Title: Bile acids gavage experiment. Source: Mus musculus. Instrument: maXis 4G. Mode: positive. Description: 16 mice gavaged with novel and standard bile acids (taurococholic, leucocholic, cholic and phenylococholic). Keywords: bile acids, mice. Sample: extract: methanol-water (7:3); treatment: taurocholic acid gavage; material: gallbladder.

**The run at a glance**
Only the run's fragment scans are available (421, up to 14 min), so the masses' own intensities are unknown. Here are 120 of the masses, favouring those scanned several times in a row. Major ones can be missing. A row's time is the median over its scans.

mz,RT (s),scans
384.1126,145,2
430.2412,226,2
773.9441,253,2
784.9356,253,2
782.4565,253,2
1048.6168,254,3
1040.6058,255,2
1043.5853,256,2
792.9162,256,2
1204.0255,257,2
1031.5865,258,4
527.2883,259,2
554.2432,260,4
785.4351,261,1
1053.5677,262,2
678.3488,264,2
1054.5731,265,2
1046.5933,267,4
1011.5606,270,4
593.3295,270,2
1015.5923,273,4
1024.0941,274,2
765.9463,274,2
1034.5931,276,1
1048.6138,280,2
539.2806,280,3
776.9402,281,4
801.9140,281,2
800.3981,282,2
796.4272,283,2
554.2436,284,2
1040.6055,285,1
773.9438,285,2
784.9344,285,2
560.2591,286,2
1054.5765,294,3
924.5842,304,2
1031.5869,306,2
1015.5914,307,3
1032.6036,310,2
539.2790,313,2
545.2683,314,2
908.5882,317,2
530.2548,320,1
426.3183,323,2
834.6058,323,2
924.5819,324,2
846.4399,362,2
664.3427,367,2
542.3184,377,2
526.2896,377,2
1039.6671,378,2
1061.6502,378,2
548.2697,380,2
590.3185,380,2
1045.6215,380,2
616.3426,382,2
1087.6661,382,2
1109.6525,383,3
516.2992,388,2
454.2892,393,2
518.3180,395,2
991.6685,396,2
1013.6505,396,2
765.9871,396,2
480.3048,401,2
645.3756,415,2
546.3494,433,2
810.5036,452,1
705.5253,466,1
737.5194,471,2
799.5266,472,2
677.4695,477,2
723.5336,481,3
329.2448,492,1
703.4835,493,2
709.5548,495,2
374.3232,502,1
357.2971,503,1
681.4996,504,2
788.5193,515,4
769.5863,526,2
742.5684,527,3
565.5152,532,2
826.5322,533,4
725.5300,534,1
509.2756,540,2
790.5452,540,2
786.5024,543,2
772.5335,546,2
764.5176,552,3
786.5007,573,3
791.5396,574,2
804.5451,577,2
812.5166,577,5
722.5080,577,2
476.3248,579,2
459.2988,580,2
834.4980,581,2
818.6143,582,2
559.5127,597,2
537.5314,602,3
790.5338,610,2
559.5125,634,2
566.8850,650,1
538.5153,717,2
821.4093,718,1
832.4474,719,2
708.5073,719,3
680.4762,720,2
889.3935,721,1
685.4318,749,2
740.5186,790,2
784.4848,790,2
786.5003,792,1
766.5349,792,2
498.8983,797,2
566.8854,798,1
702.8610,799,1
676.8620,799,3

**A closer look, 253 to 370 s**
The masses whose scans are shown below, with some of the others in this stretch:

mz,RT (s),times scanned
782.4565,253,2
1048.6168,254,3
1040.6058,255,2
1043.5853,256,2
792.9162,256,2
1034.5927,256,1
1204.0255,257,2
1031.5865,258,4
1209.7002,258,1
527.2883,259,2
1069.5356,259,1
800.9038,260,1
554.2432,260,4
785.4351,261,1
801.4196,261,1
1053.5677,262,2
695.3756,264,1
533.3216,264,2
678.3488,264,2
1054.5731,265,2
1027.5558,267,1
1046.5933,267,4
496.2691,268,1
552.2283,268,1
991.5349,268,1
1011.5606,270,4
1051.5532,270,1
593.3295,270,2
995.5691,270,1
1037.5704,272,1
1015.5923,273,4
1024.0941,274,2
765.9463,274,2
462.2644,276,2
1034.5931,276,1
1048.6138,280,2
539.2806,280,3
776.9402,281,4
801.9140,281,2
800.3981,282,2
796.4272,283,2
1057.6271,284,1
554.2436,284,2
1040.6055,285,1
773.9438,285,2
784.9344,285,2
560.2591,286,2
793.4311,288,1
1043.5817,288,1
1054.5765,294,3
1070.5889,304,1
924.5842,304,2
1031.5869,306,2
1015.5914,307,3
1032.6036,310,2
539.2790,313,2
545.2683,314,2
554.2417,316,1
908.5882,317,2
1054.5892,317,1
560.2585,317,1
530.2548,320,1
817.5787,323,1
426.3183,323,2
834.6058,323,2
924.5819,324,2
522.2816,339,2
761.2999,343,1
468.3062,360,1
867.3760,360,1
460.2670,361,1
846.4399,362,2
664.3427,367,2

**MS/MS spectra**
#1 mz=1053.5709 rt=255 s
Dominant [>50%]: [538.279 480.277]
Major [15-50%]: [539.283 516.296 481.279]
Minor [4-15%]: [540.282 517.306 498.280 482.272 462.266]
The ion is C52H90N2NaO14S2+. Class: Steroids and steroid derivatives.

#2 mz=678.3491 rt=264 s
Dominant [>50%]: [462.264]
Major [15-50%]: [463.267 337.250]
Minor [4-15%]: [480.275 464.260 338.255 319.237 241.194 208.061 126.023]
C32H56NO12S+; most likely C32H55NO12S as [M+H]+. No structure assigned.
Ranked candidates for C32H55NO12S [M+H]+:
CC(CCC(=O)NCCS(=O)(=O)O)C1CCC2C3C(O)CC4CC(OC5OC(CO)C(O)C(O)C5O)CCC4(C)C3CC(O)C12C: 43%
something else: 57%
Annotated peaks:
126.023 = C2H8NO3S+
208.061 = C10H10NO4+
241.194 = C18H25+
337.250 = C24H33O+

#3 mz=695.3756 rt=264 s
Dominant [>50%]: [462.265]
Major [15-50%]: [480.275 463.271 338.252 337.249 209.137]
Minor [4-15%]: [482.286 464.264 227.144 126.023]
Elutes with scan 2, and together they fit one molecule, C32H55NO12S, as [M+H]+ there and [M+NH4]+ here. The ion is then C32H59N2O12S+.
Annotated peaks:
126.023 = C2H8NO3S+
209.137 = C13H21S+
227.144 = C16H19O+
337.249 = C19H33N2O3+
463.271 = C23H43O7S+

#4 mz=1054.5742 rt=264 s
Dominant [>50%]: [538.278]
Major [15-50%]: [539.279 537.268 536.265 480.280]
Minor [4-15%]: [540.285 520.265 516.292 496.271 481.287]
The ion is C52H90N2NaO14S2+. The selected precursor is its M+1 isotope peak.

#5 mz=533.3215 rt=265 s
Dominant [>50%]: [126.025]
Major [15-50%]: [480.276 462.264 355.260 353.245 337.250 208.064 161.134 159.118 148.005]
C26H49N2O7S+; most likely C26H45NO7S as [M+NH4]+. No structure assigned.
Ranked candidates for C26H45NO7S [M+NH4]+:
taurohyocholic acid, CC(CCC(=O)NCCS(=O)(=O)O)C1CCC2C3C(O)C(O)C4CC(O)CCC4(C)C3CCC12C: 27%
CC(CCC(=O)NCCS(=O)(=O)O)C1CCC2C3(O)CCC4CC(O)CCC4(C)C3CC(O)C12C: 5%
CC(CCC(=O)NCCS(=O)(=O)O)C1CCC2(O)C3C(O)CC4CC(O)CCC4(C)C3CCC12C: 4%
something else: 64%
Annotated peaks:
148.005 = C4H6NO3S+
159.118 = C12H15+
208.064 = C7H14NO4S+
355.260 = C19H35N2O4+
480.276 = C26H42NO5S+ (2 H2O + NH3 lost)

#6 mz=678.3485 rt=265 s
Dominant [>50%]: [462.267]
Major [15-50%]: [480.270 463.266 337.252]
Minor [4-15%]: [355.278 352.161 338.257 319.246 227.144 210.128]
[M+H]+ of C32H55NO12S; a weak lead is CC(CCC(=O)NCCS(=O)(=O)O)C1CCC2C3C(O)CC4CC(OC5OC(CO)C(O)C(O)C5O)CCC4(C)C3CC(O)C12C or something close to it. Class: Steroids and steroid derivatives.
Ranked candidates for C32H55NO12S [M+H]+:
CC(CCC(=O)NCCS(=O)(=O)O)C1CCC2C3C(O)CC4CC(OC5OC(CO)C(O)C(O)C5O)CCC4(C)C3CC(O)C12C: 43%
something else: 57%
Annotated peaks:
210.128 = C15H16N+
227.144 = C16H19O+
337.252 = C24H33O+
462.267 = C22H40NO9+

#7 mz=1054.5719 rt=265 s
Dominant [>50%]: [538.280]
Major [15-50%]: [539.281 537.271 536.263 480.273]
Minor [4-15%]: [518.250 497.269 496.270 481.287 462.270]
The ion is C52H90N2NaO14S2+. The selected precursor is its M+1 isotope peak.

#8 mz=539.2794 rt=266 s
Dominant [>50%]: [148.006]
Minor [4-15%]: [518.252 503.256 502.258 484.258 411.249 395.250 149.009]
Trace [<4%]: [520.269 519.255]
Best ion formula, uncertain: C26H45NNaO7S+. The selected precursor is its M+1 isotope peak.

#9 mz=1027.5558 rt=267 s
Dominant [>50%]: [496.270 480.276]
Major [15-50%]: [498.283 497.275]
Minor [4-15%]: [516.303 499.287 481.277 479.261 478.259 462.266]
Best ion formula, uncertain: C58H79N2O14+. This scan alone may not settle the call.
Annotated peaks:
462.266 = C29H36NO4+
478.259 = C29H36NO5+
480.276 = C29H38NO5+
496.270 = C29H38NO6+
516.303 = C22H46NO12+

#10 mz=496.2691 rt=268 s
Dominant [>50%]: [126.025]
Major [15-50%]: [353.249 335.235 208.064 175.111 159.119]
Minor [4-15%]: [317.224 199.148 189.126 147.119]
C26H42NO6S+; most likely C26H41NO6S as [M+H]+. No structure assigned. Class: Steroids and steroid derivatives.
Annotated peaks:
147.119 = C8H19S+
175.111 = C12H15O+
189.126 = C13H17O+
199.148 = C15H19+
208.064 = C7H14NO4S+
317.224 = C24H29+
335.235 = C24H31O+

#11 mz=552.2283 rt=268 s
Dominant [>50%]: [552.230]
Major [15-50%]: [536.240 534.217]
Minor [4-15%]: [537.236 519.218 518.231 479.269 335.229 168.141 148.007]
Unknown.

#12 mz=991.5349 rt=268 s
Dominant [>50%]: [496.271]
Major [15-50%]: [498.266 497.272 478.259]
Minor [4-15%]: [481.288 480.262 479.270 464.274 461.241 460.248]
Appears at about the same time as scan 10, and together they fit one molecule, C26H41NO6S, as [M+H]+ there and [2M+H]+ here. The ion is then C52H83N2O12S2+.
Annotated peaks:
460.248 = C29H34NO4+

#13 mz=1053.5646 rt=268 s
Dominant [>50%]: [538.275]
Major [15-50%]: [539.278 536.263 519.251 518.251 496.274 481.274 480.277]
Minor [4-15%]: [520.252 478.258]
Elutes with scan 5, and the two masses fit one molecule, C26H45NO7S, as [M+NH4]+ there and [2M+Na]+ here. The ion is then C52H90N2NaO14S2+.

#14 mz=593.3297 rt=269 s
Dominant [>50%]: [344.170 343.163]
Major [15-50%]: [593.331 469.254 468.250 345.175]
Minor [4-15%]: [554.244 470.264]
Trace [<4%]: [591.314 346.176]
C33H45N4O6+; most likely C33H44N4O6 as [M+H]+. No structure assigned.
Ranked candidates for C33H44N4O6 [M+H]+:
CCC1=C(C)C(=O)NC1CC1=NC(=Cc2[nH]c(CC3NC(=O)C(CC)C3C)c(C)c2CCC(=O)O)C(CCC(=O)O)=C1C (in silico): 12%
CCC=C(C)C(Cc1[nH]c(C=C2N=C(CC3NC(=O)C(C)=C3CC)C(C)=C2CCC(=O)O)c(CCC(=O)O)c1C)NC=O: 4%
something else: 84%
Annotated peaks:
468.250 = C26H34N3O5+
470.264 = C26H36N3O5+
593.331 = precursor

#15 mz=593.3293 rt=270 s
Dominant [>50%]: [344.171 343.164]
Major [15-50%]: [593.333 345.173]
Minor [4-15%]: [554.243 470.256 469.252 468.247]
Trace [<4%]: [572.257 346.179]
C33H45N4O6+; most likely C33H44N4O6 as [M+H]+. No structure assigned.
Ranked candidates for C33H44N4O6 [M+H]+:
CCC1=C(C)C(=O)NC1CC1=NC(=Cc2[nH]c(CC3NC(=O)C(CC)C3C)c(C)c2CCC(=O)O)C(CCC(=O)O)=C1C (in silico): 12%
CCC=C(C)C(Cc1[nH]c(C=C2N=C(CC3NC(=O)C(C)=C3CC)C(C)=C2CCC(=O)O)c(CCC(=O)O)c1C)NC=O: 4%
something else: 84%
Annotated peaks:
468.247 = C26H34N3O5+
469.252 = C30H33N2O3+
470.256 = C27H36NO6+
593.333 = precursor

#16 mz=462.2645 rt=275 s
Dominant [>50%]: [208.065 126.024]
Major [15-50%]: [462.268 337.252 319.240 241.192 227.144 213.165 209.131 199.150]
Best ion formula, uncertain: C26H40NO4S+.
Annotated peaks:
208.065 = C7H14NO4S+
209.131 = C16H17+
213.165 = C16H21+
227.144 = C16H19O+
319.240 = C24H31+
337.252 = C24H33O+
462.268 = precursor

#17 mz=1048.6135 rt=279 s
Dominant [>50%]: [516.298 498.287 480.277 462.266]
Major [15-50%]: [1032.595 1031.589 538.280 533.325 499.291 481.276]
Best ion formula, uncertain: C52H94N3O14S2+. This ion alone may not settle the call.
Annotated peaks:
1031.589 = C52H91N2O14S2+ (NH3 lost)
1032.595 = C51H90N3O14S2+ (CH4 lost)

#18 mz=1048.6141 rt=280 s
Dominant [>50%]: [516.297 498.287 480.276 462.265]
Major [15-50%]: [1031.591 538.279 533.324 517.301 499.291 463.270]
Best ion formula, uncertain: C52H94N3O14S2+. This ion alone may not settle the call.
Annotated peaks:
1031.591 = C52H91N2O14S2+ (NH3 lost)

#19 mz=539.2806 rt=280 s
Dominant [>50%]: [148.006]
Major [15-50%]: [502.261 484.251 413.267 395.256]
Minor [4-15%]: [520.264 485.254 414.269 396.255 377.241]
Likely Taurocholic acid, CC(CCC(=O)NCCS(=O)(=O)O)C1CCC2C3C(O)CC4CC(O)CCC4(C)C3CC(O)C12C or a close isomer (C26H45NO7S, [M+Na]+). The selected precursor is its M+1 isotope peak.

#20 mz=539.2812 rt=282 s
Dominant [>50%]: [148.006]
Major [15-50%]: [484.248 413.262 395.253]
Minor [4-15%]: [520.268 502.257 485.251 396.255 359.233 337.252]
[M+Na]+ of C26H45NO7S; a weak lead is Taurocholic acid, CC(CCC(=O)NCCS(=O)(=O)O)C1CCC2C3C(O)CC4CC(O)CCC4(C)C3CC(O)C12C or something close to it. The selected precursor is its M+1 isotope peak.

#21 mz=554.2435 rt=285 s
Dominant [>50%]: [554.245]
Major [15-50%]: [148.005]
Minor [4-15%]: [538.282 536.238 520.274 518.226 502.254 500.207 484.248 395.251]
Losses from the precursor: H2O to 536.238, 2 H2O to 518.226.

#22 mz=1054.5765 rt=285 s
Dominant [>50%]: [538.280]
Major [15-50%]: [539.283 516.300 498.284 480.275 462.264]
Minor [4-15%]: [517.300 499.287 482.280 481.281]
The ion is C52H90N2NaO14S2+. The selected precursor is its M+1 isotope peak.

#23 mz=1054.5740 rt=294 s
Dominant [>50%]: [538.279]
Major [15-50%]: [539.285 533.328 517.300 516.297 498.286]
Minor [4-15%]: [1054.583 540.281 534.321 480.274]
The ion is C52H90N2NaO14S2+. The selected precursor is its M+1 isotope peak.

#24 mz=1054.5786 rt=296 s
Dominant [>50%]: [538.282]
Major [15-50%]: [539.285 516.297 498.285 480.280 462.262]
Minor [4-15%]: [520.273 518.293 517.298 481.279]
The ion is C52H90N2NaO14S2+. The selected precursor is its M+1 isotope peak.

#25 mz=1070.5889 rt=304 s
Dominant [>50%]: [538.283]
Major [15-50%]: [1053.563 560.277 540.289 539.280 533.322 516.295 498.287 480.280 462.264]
The ion is C52H93N3NaO14S2+. This ion alone may not settle the call. Some main peaks are unassigned, so the spectrum may be mixed.

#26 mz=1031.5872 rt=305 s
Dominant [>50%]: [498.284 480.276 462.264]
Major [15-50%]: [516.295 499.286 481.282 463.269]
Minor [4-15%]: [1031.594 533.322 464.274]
The ion is C52H91N2O14S2+.

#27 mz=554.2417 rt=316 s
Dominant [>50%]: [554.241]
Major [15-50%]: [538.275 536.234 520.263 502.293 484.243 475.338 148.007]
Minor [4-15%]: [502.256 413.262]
Losses from the precursor: H2O to 536.234.

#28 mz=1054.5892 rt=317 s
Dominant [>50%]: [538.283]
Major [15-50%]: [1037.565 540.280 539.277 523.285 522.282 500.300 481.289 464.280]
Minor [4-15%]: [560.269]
Losses from the precursor: NH3 to 1037.565.

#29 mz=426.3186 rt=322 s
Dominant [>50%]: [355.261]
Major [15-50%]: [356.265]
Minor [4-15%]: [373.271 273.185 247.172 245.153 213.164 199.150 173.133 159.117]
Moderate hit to cholic acid, CC(CCC(=O)O)C1CCC2C3C(O)CC4CC(O)CCC4(C)C3CC(O)C12C; C24H40O5 as [M+NH4]+. The formula is firmer than the structure.
Annotated peaks:
159.117 = C12H15+
173.133 = C13H17+
199.150 = C15H19+
213.164 = C16H21+
355.261 = C24H35O2+

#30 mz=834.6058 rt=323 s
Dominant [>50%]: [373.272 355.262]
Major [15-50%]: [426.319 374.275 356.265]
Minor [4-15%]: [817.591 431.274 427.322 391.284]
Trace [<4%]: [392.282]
Appears at about the same time as scan 29, and together they fit one molecule, C24H40O5, as [M+NH4]+ there and [2M+NH4]+ here. The ion is then C48H84NO10+.
Annotated peaks:
355.262 = C24H35O2+
373.272 = C24H37O3+
391.284 = C24H39O4+
431.274 = C33H35+
817.591 = C48H81O10+ (NH3 lost)

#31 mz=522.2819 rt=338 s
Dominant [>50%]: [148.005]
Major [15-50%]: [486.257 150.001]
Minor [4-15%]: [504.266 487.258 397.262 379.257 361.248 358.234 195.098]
C26H45NNaO6S+; most likely C26H45NO6S as [M+Na]+. No structure assigned.
Ranked candidates for C26H45NO6S [M+Na]+:
Taurodeoxycholic acid, CC(CCC(=O)NCCS(=O)(=O)O)C1CCC2C3CCC4CC(O)CCC4(C)C3CC(O)C12C: 11%
CC(CCC(=O)NCCS(=O)(=O)O)C1CCC2C1C(C)CC1C2C(O)CC2CC(O)CCC21C: 4%
something else: 85%
Annotated peaks:
148.005 = C2H7NNaO3S+
358.234 = C20H33NNaO3+

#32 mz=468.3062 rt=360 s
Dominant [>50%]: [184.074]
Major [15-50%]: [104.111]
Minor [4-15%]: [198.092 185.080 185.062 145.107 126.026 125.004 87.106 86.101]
The ion is C22H47NO7P+. Class: Glycerophospholipids.
Annotated peaks:
184.074 = C5H15NO4P+
198.092 = C13H12NO+

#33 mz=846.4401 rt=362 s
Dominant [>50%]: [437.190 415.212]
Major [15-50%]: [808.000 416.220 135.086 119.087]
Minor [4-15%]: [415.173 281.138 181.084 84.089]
Best ion formula, uncertain: C48H64NO12+. This ion alone may not settle the call.
Annotated peaks:
281.138 = C15H21O5+
415.212 = C24H31O6+
437.190 = C33H25O+

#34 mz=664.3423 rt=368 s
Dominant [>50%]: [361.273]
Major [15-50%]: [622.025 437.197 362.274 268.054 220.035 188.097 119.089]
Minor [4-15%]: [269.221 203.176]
C31H55NO12P+; most likely C31H54NO12P as [M+H]+. No structure assigned. This scan alone may not settle the call.
Ranked candidates for C31H54NO12P [M+H]+:
CCCCCC=CCC=CCC=CCC=CCCCC(=O)OC(CO)COP(=O)(O)OCCNCC1(O)OCC(O)C(O)C1O (in silico): 10%
CCCCCC=CCC=CCC=CCC=CCCCC(=O)OCC(O)COP(=O)(O)OCCNCC1(O)OCC(O)C(O)C1O (in silico): 3%
something else: 87%
Annotated peaks:
361.273 = C23H37O3+
437.197 = C19H34O9P+

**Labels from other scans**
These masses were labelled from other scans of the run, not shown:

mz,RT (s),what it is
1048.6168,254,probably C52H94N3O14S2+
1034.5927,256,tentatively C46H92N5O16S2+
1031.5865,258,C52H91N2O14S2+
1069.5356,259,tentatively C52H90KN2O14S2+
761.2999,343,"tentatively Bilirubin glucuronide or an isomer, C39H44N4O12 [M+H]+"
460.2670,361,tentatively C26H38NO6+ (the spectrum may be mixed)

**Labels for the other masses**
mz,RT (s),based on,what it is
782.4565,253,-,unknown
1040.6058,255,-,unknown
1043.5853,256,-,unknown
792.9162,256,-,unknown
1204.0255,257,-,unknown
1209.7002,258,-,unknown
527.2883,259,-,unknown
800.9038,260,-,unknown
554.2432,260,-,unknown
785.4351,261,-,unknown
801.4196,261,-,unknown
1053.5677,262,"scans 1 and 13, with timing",probably [2M+Na]+ of the molecule that gives 533.3216 (C26H45NO7S)
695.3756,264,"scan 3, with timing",probably [M+NH4]+ of the molecule that gives 678.3488 (C32H55NO12S)
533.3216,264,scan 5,probably C26H45NO7S [M+NH4]+
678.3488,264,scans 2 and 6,"tentatively CC(CCC(=O)NCCS(=O)(=O)O)C1CCC2C3C(O)CC4CC(OC5OC(CO)C(O)C(O)C5O)CCC4(C)C3CC(O)C12C or an isomer, C32H55NO12S [M+H]+"
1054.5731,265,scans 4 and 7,perhaps an isotope peak of C52H90N2NaO14S2+
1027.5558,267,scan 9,tentatively C58H79N2O14+
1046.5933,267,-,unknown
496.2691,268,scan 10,probably C26H41NO6S [M+H]+
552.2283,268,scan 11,unknown
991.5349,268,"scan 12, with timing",probably [2M+H]+ of the molecule that gives 496.2691 (C26H41NO6S)
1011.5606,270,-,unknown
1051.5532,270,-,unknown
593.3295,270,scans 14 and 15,probably C33H44N4O6 [M+H]+
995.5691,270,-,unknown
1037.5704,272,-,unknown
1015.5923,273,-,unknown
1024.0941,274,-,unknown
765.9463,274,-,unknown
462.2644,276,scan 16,tentatively C26H40NO4S+
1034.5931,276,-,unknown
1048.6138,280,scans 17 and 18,tentatively C52H94N3O14S2+
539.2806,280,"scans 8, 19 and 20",perhaps an isotope peak of C26H45NNaO7S+
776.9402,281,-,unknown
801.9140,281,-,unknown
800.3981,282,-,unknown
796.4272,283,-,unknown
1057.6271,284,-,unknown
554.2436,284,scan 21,unknown
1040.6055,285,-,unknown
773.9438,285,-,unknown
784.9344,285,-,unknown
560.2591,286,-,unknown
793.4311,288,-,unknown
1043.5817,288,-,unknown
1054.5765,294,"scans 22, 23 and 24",perhaps an isotope peak of C52H90N2NaO14S2+
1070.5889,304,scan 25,probably C52H93N3NaO14S2+ (the spectrum may be mixed)
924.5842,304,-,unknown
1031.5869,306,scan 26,C52H91N2O14S2+
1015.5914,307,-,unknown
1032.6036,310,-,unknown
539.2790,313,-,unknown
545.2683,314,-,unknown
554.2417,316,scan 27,unknown
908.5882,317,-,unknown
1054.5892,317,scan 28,unknown
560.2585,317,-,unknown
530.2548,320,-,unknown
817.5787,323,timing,probably [2M+H]+ of the molecule that gives 426.3183 (tentatively cholic acid or an isomer)
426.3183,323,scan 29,"tentatively cholic acid or an isomer, C24H40O5 [M+NH4]+"
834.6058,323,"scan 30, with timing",probably [2M+NH4]+ of the molecule that gives 426.3183 (tentatively cholic acid or an isomer)
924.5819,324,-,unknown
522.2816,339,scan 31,probably C26H45NO6S [M+Na]+
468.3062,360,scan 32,C22H47NO7P+
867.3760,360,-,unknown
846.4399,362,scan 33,tentatively C48H64NO12+
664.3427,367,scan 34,probably C31H54NO12P [M+H]+

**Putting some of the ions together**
- At 264 s, 2 masses probably come from one molecule, C26H45NO7S: 533.3216 [M+NH4]+ and 1053.5677 [2M+Na]+.
- At 264 s, 2 masses probably come from one molecule, tentatively CC(CCC(=O)NCCS(=O)(=O)O)C1CCC2C3C(O)CC4CC(OC5OC(CO)C(O)C(O)C5O)CCC4(C)C3CC(O)C12C or an isomer (C32H55NO12S): 678.3488 [M+H]+ and 695.3756 [M+NH4]+.
- At 268 s, 2 masses probably come from one molecule, C26H41NO6S: 496.2691 [M+H]+ and 991.5349 [2M+H]+.
- At 323 s, 3 masses probably come from one molecule, tentatively cholic acid or an isomer (C24H40O5): 426.3183 [M+NH4]+, 817.5787 [2M+H]+ and 834.6058 [2M+NH4]+.